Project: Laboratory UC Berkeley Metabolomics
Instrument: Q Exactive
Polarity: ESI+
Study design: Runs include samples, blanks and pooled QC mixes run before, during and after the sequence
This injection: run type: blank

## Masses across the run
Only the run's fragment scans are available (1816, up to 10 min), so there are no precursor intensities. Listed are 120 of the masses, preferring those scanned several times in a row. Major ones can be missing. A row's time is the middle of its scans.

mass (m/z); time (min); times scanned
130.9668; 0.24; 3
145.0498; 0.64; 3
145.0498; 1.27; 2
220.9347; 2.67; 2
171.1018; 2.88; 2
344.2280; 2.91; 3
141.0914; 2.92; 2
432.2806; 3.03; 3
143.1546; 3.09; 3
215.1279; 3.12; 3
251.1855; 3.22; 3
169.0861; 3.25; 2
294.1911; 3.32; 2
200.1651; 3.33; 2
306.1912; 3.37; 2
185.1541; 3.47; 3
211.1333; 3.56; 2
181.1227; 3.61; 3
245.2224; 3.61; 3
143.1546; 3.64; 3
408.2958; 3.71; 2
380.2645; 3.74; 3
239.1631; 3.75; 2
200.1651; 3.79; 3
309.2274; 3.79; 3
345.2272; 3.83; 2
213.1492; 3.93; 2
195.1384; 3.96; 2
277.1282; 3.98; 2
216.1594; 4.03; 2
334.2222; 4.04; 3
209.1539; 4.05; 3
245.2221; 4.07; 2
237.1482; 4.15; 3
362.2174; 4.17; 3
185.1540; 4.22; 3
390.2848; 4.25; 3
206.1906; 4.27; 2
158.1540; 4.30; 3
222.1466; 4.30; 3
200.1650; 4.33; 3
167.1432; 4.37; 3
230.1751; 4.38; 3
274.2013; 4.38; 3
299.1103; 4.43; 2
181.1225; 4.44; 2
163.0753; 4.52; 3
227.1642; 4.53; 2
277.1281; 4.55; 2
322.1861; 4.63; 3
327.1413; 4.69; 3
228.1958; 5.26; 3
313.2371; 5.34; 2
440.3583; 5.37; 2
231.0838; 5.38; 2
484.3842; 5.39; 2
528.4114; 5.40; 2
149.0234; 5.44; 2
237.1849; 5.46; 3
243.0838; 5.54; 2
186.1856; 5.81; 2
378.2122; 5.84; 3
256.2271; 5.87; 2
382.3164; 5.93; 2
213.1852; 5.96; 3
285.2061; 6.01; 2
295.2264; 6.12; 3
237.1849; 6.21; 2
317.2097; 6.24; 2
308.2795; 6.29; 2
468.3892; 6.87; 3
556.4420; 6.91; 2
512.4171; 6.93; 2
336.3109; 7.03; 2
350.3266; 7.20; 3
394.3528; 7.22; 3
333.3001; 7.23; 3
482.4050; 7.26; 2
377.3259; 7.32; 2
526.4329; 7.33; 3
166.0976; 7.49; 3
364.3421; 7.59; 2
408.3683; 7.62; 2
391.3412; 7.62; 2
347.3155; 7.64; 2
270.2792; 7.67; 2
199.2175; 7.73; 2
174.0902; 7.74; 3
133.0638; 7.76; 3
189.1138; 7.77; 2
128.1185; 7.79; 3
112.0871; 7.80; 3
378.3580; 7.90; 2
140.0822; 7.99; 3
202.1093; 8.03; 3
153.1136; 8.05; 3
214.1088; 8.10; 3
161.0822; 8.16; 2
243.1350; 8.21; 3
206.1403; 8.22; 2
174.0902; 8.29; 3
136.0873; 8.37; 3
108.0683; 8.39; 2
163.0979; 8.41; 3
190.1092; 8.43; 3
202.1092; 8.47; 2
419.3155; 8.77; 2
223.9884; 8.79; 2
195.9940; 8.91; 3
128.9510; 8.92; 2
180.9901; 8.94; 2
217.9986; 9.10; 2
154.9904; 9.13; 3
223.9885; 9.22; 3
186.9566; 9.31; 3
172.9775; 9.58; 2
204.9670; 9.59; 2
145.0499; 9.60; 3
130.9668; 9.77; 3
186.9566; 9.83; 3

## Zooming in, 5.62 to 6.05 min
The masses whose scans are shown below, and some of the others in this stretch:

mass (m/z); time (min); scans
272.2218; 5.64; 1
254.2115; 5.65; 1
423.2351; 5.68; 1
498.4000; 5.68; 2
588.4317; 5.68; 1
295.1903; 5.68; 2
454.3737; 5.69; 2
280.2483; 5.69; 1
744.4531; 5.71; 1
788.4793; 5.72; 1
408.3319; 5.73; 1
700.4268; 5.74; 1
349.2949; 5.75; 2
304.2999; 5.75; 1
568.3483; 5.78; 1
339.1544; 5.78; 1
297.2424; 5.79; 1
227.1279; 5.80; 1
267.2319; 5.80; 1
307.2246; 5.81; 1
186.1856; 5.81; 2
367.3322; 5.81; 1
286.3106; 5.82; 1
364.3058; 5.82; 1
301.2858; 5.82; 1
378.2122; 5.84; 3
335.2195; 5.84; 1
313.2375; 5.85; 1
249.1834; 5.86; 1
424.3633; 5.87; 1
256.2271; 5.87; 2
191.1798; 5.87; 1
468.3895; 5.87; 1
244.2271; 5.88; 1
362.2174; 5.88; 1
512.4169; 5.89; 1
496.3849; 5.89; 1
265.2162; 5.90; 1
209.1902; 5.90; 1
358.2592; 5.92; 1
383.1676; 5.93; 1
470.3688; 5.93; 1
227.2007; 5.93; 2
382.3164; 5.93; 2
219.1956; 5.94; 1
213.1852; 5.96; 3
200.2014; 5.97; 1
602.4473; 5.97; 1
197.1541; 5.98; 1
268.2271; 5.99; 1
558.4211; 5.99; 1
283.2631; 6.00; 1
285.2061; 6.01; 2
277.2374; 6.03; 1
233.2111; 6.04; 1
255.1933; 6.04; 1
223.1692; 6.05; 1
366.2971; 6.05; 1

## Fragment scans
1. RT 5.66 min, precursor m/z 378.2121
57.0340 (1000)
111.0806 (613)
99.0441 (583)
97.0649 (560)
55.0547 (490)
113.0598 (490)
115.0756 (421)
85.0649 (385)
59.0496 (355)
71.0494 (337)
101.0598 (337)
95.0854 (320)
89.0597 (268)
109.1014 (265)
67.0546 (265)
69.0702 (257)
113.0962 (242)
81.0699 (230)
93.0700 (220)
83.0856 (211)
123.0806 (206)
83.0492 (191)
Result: The ion is C17H32NO8+. Estimated probability 0.91.
Chance of each structure for C17H28O8 [M+NH4]+: 0.23 C(OCC(COCC1CO1)(COCC1CO1)COCC1CO1)C1CO1; 0.77 something else
Peak assignments: 55.0547: C4H7+; 57.0340: C3H5O+; 59.0496: C3H7O+; 67.0546: C5H7+; 69.0702: C5H9+; 71.0494: C4H7O+; 81.0699: C6H9+; 83.0492: C5H7O+; 83.0856: C6H11+; 85.0649: C5H9O+; 89.0597: C4H9O2+; 93.0700: C7H9+; 95.0854: C7H11+; 97.0649: C6H9O+; 99.0441: C5H7O2+; 101.0598: C5H9O2+; 109.1014: C8H13+; 111.0806: C7H11O+; 113.0598: C6H9O2+; 113.0962: C7H13O+; 115.0756: C6H11O2+; 123.0806: C8H11O+

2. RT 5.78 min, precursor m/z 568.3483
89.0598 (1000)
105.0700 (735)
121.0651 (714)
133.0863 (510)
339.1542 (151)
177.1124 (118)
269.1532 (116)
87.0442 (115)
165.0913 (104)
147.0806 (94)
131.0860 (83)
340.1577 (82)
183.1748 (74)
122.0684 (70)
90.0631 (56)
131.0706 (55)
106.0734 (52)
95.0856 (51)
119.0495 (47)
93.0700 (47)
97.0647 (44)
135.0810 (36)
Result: Likely formula C30H46O9 ([M+NH4]+, ion C30H50NO9+). Estimated probability 0.85.
Chance of each structure for C30H46O9 [M+NH4]+: 0.10 CC(c1ccccc1)c1ccc(OCCOCCOCCOCCOCCOCCOCCOCCO)cc1 (in silico); 0.90 something else
Peak assignments: 87.0442: C4H7O2+; 89.0598: C4H9O2+; 93.0700: C7H9+; 95.0856: C7H11+; 97.0647: C6H9O+; 105.0700: C8H9+; 119.0495: C8H7O+; 121.0651: C8H9O+; 131.0706: C6H11O3+; 131.0860: C10H11+; 133.0863: C6H13O3+; 147.0806: C10H11O+; 165.0913: C10H13O2+; 177.1124: C8H17O4+; 183.1748: C12H23O+; 269.1532: C18H21O2+

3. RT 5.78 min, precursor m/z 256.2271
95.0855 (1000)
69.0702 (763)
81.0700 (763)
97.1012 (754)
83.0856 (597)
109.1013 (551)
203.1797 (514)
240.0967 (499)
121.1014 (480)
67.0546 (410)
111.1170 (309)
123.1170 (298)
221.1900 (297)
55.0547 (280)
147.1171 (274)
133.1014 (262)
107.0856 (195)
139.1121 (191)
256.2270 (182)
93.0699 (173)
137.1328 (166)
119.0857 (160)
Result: The ion is C15H30NO2+. Estimated probability 1.00.
Peak assignments: 55.0547: C4H7+; 67.0546: C5H7+ loss of C10H23NO2; 69.0702: C5H9+ loss of C10H21NO2; 81.0700: C6H9+ loss of C9H21NO2; 83.0856: C6H11+ loss of C9H19NO2; 93.0699: C7H9+; 95.0855: C7H11+ loss of C8H19NO2; 97.1012: C7H13+ loss of C8H17NO2; 107.0856: C8H11+; 109.1013: C8H13+ loss of C7H17NO2; 111.1170: C8H15+ loss of C7H15NO2; 119.0857: C9H11+; 121.1014: C9H13+; 123.1170: C9H15+ loss of C6H15NO2; 133.1014: C10H13+; 137.1328: C10H17+ loss of C5H13NO2; 139.1121: C9H15O+ loss of C6H15NO; 203.1797: C15H23+ loss of 2 H2O + NH3; 221.1900: C15H25O+ loss of H2O + NH3; 256.2270: C15H30NO2+ precursor

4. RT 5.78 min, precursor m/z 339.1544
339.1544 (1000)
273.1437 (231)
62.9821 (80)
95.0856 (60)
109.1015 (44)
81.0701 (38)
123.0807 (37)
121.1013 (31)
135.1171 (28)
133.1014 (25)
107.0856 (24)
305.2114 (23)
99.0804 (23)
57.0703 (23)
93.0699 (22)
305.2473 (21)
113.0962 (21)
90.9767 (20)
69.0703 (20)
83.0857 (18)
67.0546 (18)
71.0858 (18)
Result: By mass alone: 135.1171 C10H15+, 133.1014 C10H13+, 123.0807 C8H11O+, 121.1013 C9H13+, 113.0962 C7H13O+, 109.1015 C8H13+, 107.0856 C8H11+, 99.0804 C6H11O+, 95.0856 C7H11+, 93.0699 C7H9+, 83.0857 C6H11+, 81.0701 C6H9+, 71.0858 C5H11+, 69.0703 C5H9+, 67.0546 C5H7+, 57.0703 C4H9+.

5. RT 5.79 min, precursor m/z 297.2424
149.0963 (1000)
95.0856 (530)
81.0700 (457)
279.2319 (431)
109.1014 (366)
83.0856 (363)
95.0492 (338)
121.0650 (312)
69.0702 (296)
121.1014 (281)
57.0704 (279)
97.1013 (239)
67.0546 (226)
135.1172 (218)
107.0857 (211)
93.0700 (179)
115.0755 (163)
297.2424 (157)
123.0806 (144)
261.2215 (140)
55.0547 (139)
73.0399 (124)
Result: The ion is C18H33O3+. Estimated probability 1.00.
Peak assignments: 55.0547: C4H7+; 57.0704: C4H9+; 67.0546: C5H7+; 69.0702: C5H9+; 81.0700: C6H9+; 83.0856: C6H11+; 93.0700: C7H9+; 95.0492: C6H7O+; 95.0856: C7H11+; 97.1013: C7H13+; 107.0857: C8H11+ loss of C10H22O3; 109.1014: C8H13+ loss of C10H20O3; 115.0755: C6H11O2+ loss of C12H22O; 121.0650: C8H9O+; 121.1014: C9H13+ loss of C9H20O3; 123.0806: C8H11O+ loss of C10H22O2; 135.1172: C10H15+ loss of C8H18O3; 149.0963: C10H13O+; 261.2215: C18H29O+ loss of 2 H2O; 279.2319: C18H31O2+ loss of H2O; 297.2424: C18H33O3+ precursor

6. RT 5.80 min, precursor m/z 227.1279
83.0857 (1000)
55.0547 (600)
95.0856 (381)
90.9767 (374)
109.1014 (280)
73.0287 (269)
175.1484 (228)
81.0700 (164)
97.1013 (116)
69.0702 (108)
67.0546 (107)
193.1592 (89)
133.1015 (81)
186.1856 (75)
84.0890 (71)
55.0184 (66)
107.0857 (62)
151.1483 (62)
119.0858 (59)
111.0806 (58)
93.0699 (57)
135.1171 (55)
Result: [M+H]+ of C12H18O4; a weak lead is 1,6-Bis(acryloyloxy)hexane, C=CC(=O)OCCCCCCOC(=O)C=C or something close to it. Estimated probability 0.50.
Chance of each structure for C12H18O4 [M+H]+: 0.20 1,6-Bis(acryloyloxy)hexane, C=CC(=O)OCCCCCCOC(=O)C=C; 0.04 (3-methyl-5-prop-2-enoyloxypentyl) prop-2-enoate, C=CC(=O)OCCC(C)CCOC(=O)C=C; 0.76 something else
Peak assignments: 55.0184: C3H3O+ loss of C9H16O3; 55.0547: C4H7+ loss of C8H12O4; 67.0546: C5H7+ loss of C7H12O4; 69.0702: C5H9+ loss of C7H10O4; 73.0287: C3H5O2+ loss of C9H14O2; 81.0700: C6H9+ loss of C6H10O4; 83.0857: C6H11+ loss of C6H8O4; 93.0699: C7H9+ loss of C5H10O4; 95.0856: C7H11+ loss of C5H8O4; 97.1013: C7H13+ loss of C5H6O4; 107.0857: C8H11+ loss of C4H8O4; 109.1014: C8H13+ loss of C4H6O4; 111.0806: C7H11O+ loss of C5H8O3; 119.0858: C9H11+ loss of C3H8O4; 133.1015: C10H13+ loss of C2H6O4; 135.1171: C10H15+ loss of C2H4O4

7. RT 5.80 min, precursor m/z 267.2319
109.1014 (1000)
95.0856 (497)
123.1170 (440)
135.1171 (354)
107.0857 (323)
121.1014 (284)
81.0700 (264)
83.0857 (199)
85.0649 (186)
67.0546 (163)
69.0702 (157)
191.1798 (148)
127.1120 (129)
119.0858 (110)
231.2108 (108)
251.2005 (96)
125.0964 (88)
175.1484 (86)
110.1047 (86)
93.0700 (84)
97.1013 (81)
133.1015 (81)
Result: Likely formula C17H30O2 ([M+H]+, ion C17H31O2+). Estimated probability 0.80.
Peak assignments: 67.0546: C5H7+; 69.0702: C5H9+ loss of C12H22O2; 81.0700: C6H9+ loss of C11H22O2; 83.0857: C6H11+ loss of C11H20O2; 85.0649: C5H9O+ loss of C12H22O; 93.0700: C7H9+ loss of C10H22O2; 95.0856: C7H11+ loss of C10H20O2; 97.1013: C7H13+ loss of C10H18O2; 107.0857: C8H11+ loss of C9H20O2; 109.1014: C8H13+ loss of C9H18O2; 119.0858: C9H11+; 121.1014: C9H13+ loss of C8H18O2; 123.1170: C9H15+ loss of C8H16O2; 125.0964: C8H13O+ loss of C9H18O; 127.1120: C8H15O+ loss of C9H16O; 133.1015: C10H13+; 135.1171: C10H15+ loss of C7H16O2; 191.1798: C14H23+ loss of C3H8O2; 231.2108: C17H27+ loss of 2 H2O; 251.2005: C16H27O2+ loss of CH4

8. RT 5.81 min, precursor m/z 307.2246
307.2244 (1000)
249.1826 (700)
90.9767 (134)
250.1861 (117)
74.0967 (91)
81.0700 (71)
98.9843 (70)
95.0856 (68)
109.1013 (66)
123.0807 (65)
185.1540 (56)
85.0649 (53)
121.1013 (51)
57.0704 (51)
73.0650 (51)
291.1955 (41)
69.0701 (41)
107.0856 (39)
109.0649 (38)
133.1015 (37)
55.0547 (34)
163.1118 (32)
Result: By mass alone: 109.1013 C8H13+, 107.0856 C8H11+, 95.0856 C7H11+, 85.0649 C5H9O+, 81.0700 C6H9+, 74.0967 C4H12N+, 73.0650 C4H9O+, 69.0701 C5H9+, 57.0704 C4H9+.

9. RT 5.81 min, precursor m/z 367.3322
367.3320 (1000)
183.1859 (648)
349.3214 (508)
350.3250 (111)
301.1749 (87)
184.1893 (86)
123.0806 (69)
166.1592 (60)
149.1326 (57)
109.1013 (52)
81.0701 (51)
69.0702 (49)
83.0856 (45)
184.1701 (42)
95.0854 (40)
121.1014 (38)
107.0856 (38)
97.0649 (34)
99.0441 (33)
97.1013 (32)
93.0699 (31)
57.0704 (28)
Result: Best ion formula, uncertain: C22H43N2O2+. Estimated probability 0.68.
Chance of each structure for C22H42N2O2 [M+H]+: 0.29 1,13-diazacyclotetracosane-2,14-dione, O=C1CCCCCCCCCCNC(=O)CCCCCCCCCCN1; 0.71 something else
Peak assignments: 57.0704: C4H9+; 69.0702: C5H9+; 81.0701: C6H9+; 83.0856: C6H11+; 93.0699: C7H9+; 95.0854: C7H11+; 97.0649: C6H9O+; 97.1013: C7H13+; 99.0441: C5H7O2+; 107.0856: C8H11+; 109.1013: C8H13+; 121.1014: C9H13+; 123.0806: C8H11O+; 149.1326: C11H17+; 166.1592: C11H20N+; 183.1859: C11H23N2+ loss of C11H20O2; 184.1701: C11H22NO+ loss of C11H21NO; 349.3214: C22H41N2O+ loss of H2O; 367.3320: C22H43N2O2+ precursor

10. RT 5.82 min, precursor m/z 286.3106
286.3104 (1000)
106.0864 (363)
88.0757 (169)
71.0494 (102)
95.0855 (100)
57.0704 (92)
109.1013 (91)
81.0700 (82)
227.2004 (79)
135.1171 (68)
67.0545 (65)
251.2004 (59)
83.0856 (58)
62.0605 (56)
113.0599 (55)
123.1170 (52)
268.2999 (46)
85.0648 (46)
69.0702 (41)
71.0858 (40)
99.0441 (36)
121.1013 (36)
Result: Best ion formula, uncertain: C18H40NO+. The call may need more than this one scan. Estimated probability 0.67.
Chance of each structure for C18H40NO [M]+: 0.13 CCCCCCCC[N+](C)(C)CCCCCCCCO (in silico); 0.87 something else
Peak assignments: 57.0704: C4H9+; 62.0605: C2H8NO+; 67.0545: C5H7+; 69.0702: C5H9+; 71.0494: C4H7O+; 71.0858: C5H11+; 81.0700: C6H9+; 83.0856: C6H11+; 85.0648: C5H9O+; 88.0757: C4H10NO+ loss of C14H30; 95.0855: C7H11+; 109.1013: C8H13+; 123.1170: C9H15+; 268.2999: C18H38N+ loss of H2O; 286.3104: C18H40NO+ precursor

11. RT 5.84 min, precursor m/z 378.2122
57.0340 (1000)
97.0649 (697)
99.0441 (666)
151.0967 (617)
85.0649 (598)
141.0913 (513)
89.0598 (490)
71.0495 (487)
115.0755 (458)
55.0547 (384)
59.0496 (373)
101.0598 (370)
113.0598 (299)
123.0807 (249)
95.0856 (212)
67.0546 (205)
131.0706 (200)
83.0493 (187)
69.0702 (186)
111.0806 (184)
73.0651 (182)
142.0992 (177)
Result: The ion is C17H32NO8+. Estimated probability 0.91.
Chance of each structure for C17H28O8 [M+NH4]+: 0.23 C(OCC(COCC1CO1)(COCC1CO1)COCC1CO1)C1CO1; 0.77 something else
Peak assignments: 55.0547: C4H7+; 57.0340: C3H5O+; 59.0496: C3H7O+; 67.0546: C5H7+; 69.0702: C5H9+; 71.0495: C4H7O+; 73.0651: C4H9O+; 83.0493: C5H7O+; 85.0649: C5H9O+; 89.0598: C4H9O2+; 95.0856: C7H11+; 97.0649: C6H9O+; 99.0441: C5H7O2+; 101.0598: C5H9O2+; 111.0806: C7H11O+; 113.0598: C6H9O2+; 115.0755: C6H11O2+; 123.0807: C8H11O+; 131.0706: C6H11O3+; 141.0913: C8H13O2+; 151.0967: C6H15O4+

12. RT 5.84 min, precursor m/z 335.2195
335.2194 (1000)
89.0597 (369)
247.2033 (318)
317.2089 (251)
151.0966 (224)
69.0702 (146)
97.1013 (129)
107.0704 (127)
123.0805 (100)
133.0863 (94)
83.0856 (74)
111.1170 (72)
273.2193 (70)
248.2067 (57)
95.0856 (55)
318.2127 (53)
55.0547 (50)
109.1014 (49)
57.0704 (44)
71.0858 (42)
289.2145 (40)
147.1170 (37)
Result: The ion is C18H32NaO4+. Another ion of the same compound would help confirm this. Estimated probability 0.98.
Peak assignments: 55.0547: C4H7+; 57.0704: C4H9+; 69.0702: C5H9+; 71.0858: C5H11+; 83.0856: C6H11+; 95.0856: C7H11+; 97.1013: C7H13+; 107.0704: C4H11O3+; 109.1014: C8H13+; 111.1170: C8H15+; 123.0805: C8H11O+; 147.1170: C11H15+; 151.0966: C6H15O4+ loss of C12H17Na; 247.2033: C15H28NaO+ loss of C3H4O3; 273.2193: C17H30NaO+ loss of CH2O3; 289.2145: C17H30NaO2+ loss of CH2O2; 317.2089: C18H30NaO3+ loss of H2O; 335.2194: C18H32NaO4+ precursor

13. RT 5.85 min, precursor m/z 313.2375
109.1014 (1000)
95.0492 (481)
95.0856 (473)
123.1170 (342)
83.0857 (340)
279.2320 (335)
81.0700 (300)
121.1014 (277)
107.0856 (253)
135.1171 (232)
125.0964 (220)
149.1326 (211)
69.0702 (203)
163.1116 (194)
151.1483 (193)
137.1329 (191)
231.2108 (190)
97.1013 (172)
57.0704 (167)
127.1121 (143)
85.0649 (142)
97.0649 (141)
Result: Level 3: related to FA 18:2;O, with +O (+15.9949 Da). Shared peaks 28, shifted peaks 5. Likely C18H32O4, observed as [M+H]+. The link is tentative.
Peak assignments: 57.0704: C4H9+; 69.0702: C5H9+; 81.0700: C6H9+; 83.0857: C6H11+; 85.0649: C5H9O+; 95.0492: C6H7O+; 95.0856: C7H11+; 97.0649: C6H9O+; 97.1013: C7H13+; 107.0856: C8H11+; 109.1014: C8H13+; 121.1014: C9H13+ loss of C9H20O4; 123.1170: C9H15+ loss of C9H18O4; 125.0964: C8H13O+ loss of C10H20O3; 127.1121: C8H15O+ loss of C10H18O3; 135.1171: C10H15+ loss of C8H18O4; 137.1329: C10H17+ loss of C8H16O4; 149.1326: C11H17+ loss of C7H16O4; 163.1116: C11H15O+

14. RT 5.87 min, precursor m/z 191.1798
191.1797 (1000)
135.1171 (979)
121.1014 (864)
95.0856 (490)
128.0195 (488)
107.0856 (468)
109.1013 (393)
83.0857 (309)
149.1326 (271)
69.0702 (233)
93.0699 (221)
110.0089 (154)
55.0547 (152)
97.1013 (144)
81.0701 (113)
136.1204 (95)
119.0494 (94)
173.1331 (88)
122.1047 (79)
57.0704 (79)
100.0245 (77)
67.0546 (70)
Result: The ion is C14H23+. Estimated probability 1.00.
Peak assignments: 55.0547: C4H7+ loss of C10H16; 57.0704: C4H9+ loss of C10H14; 67.0546: C5H7+ loss of C9H16; 69.0702: C5H9+ loss of C9H14; 81.0701: C6H9+ loss of C8H14; 83.0857: C6H11+ loss of C8H12; 93.0699: C7H9+ loss of C7H14; 95.0856: C7H11+ loss of C7H12; 97.1013: C7H13+ loss of C7H10; 107.0856: C8H11+ loss of C6H12; 109.1013: C8H13+ loss of C6H10; 121.1014: C9H13+ loss of C5H10; 135.1171: C10H15+ loss of C4H8; 149.1326: C11H17+ loss of C3H6; 191.1797: C14H23+ precursor

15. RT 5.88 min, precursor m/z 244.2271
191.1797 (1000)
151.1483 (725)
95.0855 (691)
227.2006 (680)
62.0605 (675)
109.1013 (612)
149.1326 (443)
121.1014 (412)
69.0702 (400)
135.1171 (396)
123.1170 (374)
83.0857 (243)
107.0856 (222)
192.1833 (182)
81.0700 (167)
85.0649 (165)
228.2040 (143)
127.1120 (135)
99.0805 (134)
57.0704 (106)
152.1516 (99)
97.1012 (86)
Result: Level 3: NAE 12:0 | C14H29NO2 | [M+H]+. Branching and the place of the chain on the backbone are not determined.
Peak assignments: 57.0704: C4H9+ loss of C10H21NO2; 62.0605: C2H8NO+ loss of C12H22O; 69.0702: C5H9+ loss of C9H21NO2; 81.0700: C6H9+; 83.0857: C6H11+ loss of C8H19NO2; 85.0649: C5H9O+ loss of C9H21NO; 95.0855: C7H11+; 97.1012: C7H13+ loss of C7H17NO2; 99.0805: C6H11O+ loss of C8H19NO; 107.0856: C8H11+; 109.1013: C8H13+; 121.1014: C9H13+; 123.1170: C9H15+; 127.1120: C8H15O+ loss of C6H15NO; 149.1326: C11H17+; 151.1483: C11H19+; 191.1797: C14H23+ loss of 2 H2O + NH3; 227.2006: C14H27O2+ loss of NH3

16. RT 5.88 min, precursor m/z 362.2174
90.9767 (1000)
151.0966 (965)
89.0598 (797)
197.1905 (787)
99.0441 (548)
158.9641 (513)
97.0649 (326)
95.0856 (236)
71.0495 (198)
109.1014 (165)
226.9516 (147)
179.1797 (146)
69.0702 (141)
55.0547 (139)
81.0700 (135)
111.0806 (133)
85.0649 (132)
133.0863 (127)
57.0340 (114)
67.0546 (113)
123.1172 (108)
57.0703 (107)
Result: Likely formula C17H28O7 ([M+NH4]+, ion C17H32NO7+). Estimated probability 0.77.
Peak assignments: 55.0547: C4H7+; 57.0340: C3H5O+; 57.0703: C4H9+; 67.0546: C5H7+; 69.0702: C5H9+; 71.0495: C4H7O+; 81.0700: C6H9+; 85.0649: C5H9O+; 89.0598: C4H9O2+; 95.0856: C7H11+; 97.0649: C6H9O+; 99.0441: C5H7O2+; 109.1014: C8H13+; 111.0806: C7H11O+; 123.1172: C9H15+; 133.0863: C6H13O3+; 151.0966: C6H15O4+; 179.1797: C13H23+ loss of C4H9NO7; 197.1905: C13H25O+ loss of C4H7NO6

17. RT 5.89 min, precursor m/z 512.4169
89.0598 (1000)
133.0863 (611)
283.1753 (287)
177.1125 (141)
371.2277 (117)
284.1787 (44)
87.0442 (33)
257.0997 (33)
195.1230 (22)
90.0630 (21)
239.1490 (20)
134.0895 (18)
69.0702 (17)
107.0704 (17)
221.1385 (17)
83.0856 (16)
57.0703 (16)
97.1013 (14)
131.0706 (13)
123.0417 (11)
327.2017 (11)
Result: Likely formula C26H54O8 ([M+NH4]+, ion C26H58NO8+). Estimated probability 0.81.
Chance of each structure for C26H54O8 [M+NH4]+: 0.05 CCCCCCCCCCCCC(O)COCCOCCOCCOCCOCCOCCO; 0.05 Dodecylheptaglycol, CCCCCCCCCCCCOCCOCCOCCOCCOCCOCCOCCO; 0.90 something else
Peak assignments: 89.0598: C4H9O2+; 133.0863: C6H13O3+; 177.1125: C8H17O4+; 283.1753: C12H27O7+

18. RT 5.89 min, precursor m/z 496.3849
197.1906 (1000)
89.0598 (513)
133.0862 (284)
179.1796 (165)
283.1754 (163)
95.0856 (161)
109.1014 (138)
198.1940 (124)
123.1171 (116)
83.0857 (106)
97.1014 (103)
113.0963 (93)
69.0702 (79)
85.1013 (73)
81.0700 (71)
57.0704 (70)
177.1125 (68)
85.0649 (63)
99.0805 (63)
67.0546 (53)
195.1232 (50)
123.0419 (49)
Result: Likely formula C25H50O8 ([M+NH4]+, ion C25H54NO8+). Estimated probability 0.84.
Peak assignments: 57.0704: C4H9+; 67.0546: C5H7+; 69.0702: C5H9+; 81.0700: C6H9+; 83.0857: C6H11+; 85.0649: C5H9O+; 85.1013: C6H13+; 89.0598: C4H9O2+; 95.0856: C7H11+; 97.1014: C7H13+; 99.0805: C6H11O+; 109.1014: C8H13+; 113.0963: C7H13O+; 123.1171: C9H15+; 133.0862: C6H13O3+; 177.1125: C8H17O4+; 179.1796: C13H23+; 195.1232: C8H19O5+; 197.1906: C13H25O+; 283.1754: C12H27O7+

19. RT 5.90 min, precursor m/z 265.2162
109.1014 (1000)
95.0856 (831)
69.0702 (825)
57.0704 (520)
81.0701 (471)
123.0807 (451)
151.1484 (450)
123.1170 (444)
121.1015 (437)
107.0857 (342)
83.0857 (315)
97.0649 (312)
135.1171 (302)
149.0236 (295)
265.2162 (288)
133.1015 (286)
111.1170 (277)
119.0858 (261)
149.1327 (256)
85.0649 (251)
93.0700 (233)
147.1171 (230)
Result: The ion is C17H29O2+. Estimated probability 1.00.
Peak assignments: 57.0704: C4H9+; 69.0702: C5H9+ loss of C12H20O2; 81.0701: C6H9+ loss of C11H20O2; 83.0857: C6H11+ loss of C11H18O2; 85.0649: C5H9O+ loss of C12H20O; 93.0700: C7H9+ loss of C10H20O2; 95.0856: C7H11+ loss of C10H18O2; 97.0649: C6H9O+ loss of C11H20O; 107.0857: C8H11+ loss of C9H18O2; 109.1014: C8H13+ loss of C9H16O2; 111.1170: C8H15+ loss of C9H14O2; 119.0858: C9H11+ loss of C8H18O2; 121.1015: C9H13+ loss of C8H16O2; 123.0807: C8H11O+ loss of C9H18O; 123.1170: C9H15+ loss of C8H14O2; 133.1015: C10H13+ loss of C7H16O2; 135.1171: C10H15+ loss of C7H14O2; 147.1171: C11H15+ loss of C6H14O2; 149.1327: C11H17+ loss of C6H12O2; 151.1484: C11H19+ loss of C6H10O2; 265.2162: C17H29O2+ precursor

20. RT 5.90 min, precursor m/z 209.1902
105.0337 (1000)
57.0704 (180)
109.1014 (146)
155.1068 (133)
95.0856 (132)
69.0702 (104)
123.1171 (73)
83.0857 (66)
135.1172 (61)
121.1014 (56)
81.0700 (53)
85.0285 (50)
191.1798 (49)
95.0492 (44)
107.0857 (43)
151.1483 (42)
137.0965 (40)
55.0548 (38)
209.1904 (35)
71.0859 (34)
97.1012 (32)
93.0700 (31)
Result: The ion is C14H25O+.

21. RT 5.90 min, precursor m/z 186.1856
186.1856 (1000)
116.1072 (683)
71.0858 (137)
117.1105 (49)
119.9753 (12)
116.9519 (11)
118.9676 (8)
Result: Likely formula C11H23NO ([M+H]+, ion C11H24NO+). Estimated probability 0.99.
Chance of each structure for C11H23NO [M+H]+: 0.18 4-methyl-N-(2-methylbutyl)pentanamide, CCC(C)CNC(=O)CCC(C)C; 0.13 CCC(C)CNC(=O)C(C)C(C)C (in silico); 0.11 N-[(2S)-2-methylbutyl]hexanamide, CCCCCC(=O)NCC(C)CC; 0.05 N-pentylhexanamide, CCCCCNC(=O)CCCCC; 0.03 3-methyl-N-(2-methylbutyl)pentanamide, CCC(C)CNC(=O)CC(C)CC; 0.50 something else
Peak assignments: 71.0858: C5H11+ loss of C6H13NO; 116.1072: C6H14NO+ loss of C5H10; 186.1856: C11H24NO+ precursor

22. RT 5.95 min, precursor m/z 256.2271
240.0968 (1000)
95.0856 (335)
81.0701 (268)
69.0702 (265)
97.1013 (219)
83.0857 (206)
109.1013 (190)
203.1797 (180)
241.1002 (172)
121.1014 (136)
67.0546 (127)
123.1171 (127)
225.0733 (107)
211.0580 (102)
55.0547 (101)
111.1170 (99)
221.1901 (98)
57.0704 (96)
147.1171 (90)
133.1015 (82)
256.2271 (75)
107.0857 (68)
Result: Likely formula C15H26O2 ([M+NH4]+, ion C15H30NO2+). Estimated probability 0.91.
Peak assignments: 55.0547: C4H7+; 57.0704: C4H9+ loss of C11H21NO2; 67.0546: C5H7+ loss of C10H23NO2; 69.0702: C5H9+ loss of C10H21NO2; 81.0701: C6H9+ loss of C9H21NO2; 83.0857: C6H11+ loss of C9H19NO2; 95.0856: C7H11+ loss of C8H19NO2; 97.1013: C7H13+ loss of C8H17NO2; 107.0857: C8H11+; 109.1013: C8H13+ loss of C7H17NO2; 111.1170: C8H15+ loss of C7H15NO2; 121.1014: C9H13+; 123.1171: C9H15+ loss of C6H15NO2; 133.1015: C10H13+; 203.1797: C15H23+ loss of 2 H2O + NH3; 221.1901: C15H25O+ loss of H2O + NH3; 256.2271: C15H30NO2+ precursor

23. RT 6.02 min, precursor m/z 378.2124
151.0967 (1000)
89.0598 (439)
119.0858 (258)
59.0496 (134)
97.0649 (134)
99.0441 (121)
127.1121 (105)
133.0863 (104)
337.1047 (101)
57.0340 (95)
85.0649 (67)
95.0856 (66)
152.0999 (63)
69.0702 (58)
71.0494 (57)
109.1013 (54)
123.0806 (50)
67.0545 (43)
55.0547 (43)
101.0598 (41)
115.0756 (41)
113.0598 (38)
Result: Best ion formula, uncertain: C17H32NO8+. Estimated probability 0.82.
Peak assignments: 55.0547: C4H7+; 57.0340: C3H5O+; 59.0496: C3H7O+; 67.0545: C5H7+; 69.0702: C5H9+; 71.0494: C4H7O+; 85.0649: C5H9O+; 89.0598: C4H9O2+; 95.0856: C7H11+; 97.0649: C6H9O+; 99.0441: C5H7O2+; 101.0598: C5H9O2+; 109.1013: C8H13+; 115.0756: C6H11O2+; 119.0858: C9H11+; 123.0806: C8H11O+; 127.1121: C8H15O+; 133.0863: C6H13O3+; 151.0967: C6H15O4+

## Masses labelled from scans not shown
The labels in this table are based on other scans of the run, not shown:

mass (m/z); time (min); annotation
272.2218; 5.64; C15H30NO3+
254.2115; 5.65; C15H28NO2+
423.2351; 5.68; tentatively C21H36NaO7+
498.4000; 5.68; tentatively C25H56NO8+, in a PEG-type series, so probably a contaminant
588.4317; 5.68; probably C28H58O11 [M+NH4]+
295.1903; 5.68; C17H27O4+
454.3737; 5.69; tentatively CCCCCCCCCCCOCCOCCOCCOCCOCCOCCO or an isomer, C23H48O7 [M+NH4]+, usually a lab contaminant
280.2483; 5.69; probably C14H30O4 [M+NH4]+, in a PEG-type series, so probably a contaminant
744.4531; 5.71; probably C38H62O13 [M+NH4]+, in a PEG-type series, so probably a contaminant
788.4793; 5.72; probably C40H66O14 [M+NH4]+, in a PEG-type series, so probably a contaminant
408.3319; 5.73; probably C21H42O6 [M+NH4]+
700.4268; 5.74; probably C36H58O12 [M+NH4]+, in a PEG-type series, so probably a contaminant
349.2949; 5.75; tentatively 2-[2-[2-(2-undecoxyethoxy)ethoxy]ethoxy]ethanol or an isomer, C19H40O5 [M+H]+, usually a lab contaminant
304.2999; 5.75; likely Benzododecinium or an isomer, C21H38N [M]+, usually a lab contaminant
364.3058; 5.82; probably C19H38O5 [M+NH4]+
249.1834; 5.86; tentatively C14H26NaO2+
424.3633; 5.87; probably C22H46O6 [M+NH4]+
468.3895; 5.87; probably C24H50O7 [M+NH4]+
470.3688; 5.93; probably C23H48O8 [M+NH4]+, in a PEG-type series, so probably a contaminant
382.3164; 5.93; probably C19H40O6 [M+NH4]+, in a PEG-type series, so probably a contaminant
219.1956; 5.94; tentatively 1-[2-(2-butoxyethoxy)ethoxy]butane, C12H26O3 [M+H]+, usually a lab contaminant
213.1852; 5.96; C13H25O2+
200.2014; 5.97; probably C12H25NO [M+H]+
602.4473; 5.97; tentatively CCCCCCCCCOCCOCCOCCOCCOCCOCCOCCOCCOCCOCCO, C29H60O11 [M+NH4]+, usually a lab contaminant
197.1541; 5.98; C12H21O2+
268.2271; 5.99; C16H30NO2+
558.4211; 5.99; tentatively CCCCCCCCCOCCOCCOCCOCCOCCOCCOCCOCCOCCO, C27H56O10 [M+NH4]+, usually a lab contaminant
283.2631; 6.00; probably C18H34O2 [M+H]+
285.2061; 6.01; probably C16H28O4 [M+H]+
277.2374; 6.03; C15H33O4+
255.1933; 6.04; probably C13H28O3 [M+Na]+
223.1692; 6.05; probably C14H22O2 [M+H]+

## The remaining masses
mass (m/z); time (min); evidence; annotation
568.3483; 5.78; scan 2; probably C30H46O9 [M+NH4]+, in a PEG-type series, so probably a contaminant
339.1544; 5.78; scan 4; unlabelled
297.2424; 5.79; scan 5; C18H33O3+
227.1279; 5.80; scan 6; tentatively 1,6-Bis(acryloyloxy)hexane or an isomer, C12H18O4 [M+H]+, usually a lab contaminant
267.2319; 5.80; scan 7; probably C17H30O2 [M+H]+
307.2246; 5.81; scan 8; unlabelled
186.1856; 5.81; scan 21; probably C11H23NO [M+H]+
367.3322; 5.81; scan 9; tentatively C22H43N2O2+
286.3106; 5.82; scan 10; tentatively C18H40NO+
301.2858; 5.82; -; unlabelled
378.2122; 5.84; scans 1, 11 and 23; C17H32NO8+
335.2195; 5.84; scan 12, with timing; probably [M+Na]+ of the molecule that gives 313.2375 (C18H32O4)
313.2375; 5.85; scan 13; probably C18H32O4 [M+H]+
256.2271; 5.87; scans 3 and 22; probably C15H26O2 [M+NH4]+
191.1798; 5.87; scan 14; C14H23+
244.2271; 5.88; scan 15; NAE 12:0, C14H29NO2 [M+H]+
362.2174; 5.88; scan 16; probably C17H28O7 [M+NH4]+
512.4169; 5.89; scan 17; probably C26H54O8 [M+NH4]+
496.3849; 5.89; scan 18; probably C25H50O8 [M+NH4]+
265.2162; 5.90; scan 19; C17H29O2+
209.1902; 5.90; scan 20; probably C14H25O+
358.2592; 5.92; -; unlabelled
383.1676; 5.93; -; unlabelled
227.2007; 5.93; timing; probably [M+H-NH3]+ of the molecule that gives 244.2271 (NAE 12:0)
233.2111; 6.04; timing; probably [M+H]+ of the molecule that gives 255.1933 (C13H28O3)
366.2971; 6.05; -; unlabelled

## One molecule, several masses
- At 5.85 min, 2 masses probably come from one molecule, C18H32O4: 313.2375 [M+H]+ and 335.2195 [M+Na]+.
- At 5.88 min, 2 masses probably come from one molecule, NAE 12:0 (C14H29NO2): 244.2271 [M+H]+ and 227.2007 [M+H-NH3]+.
- At 6.04 min, 2 masses probably come from one molecule, C13H28O3: 255.1933 [M+Na]+ and 233.2111 [M+H]+.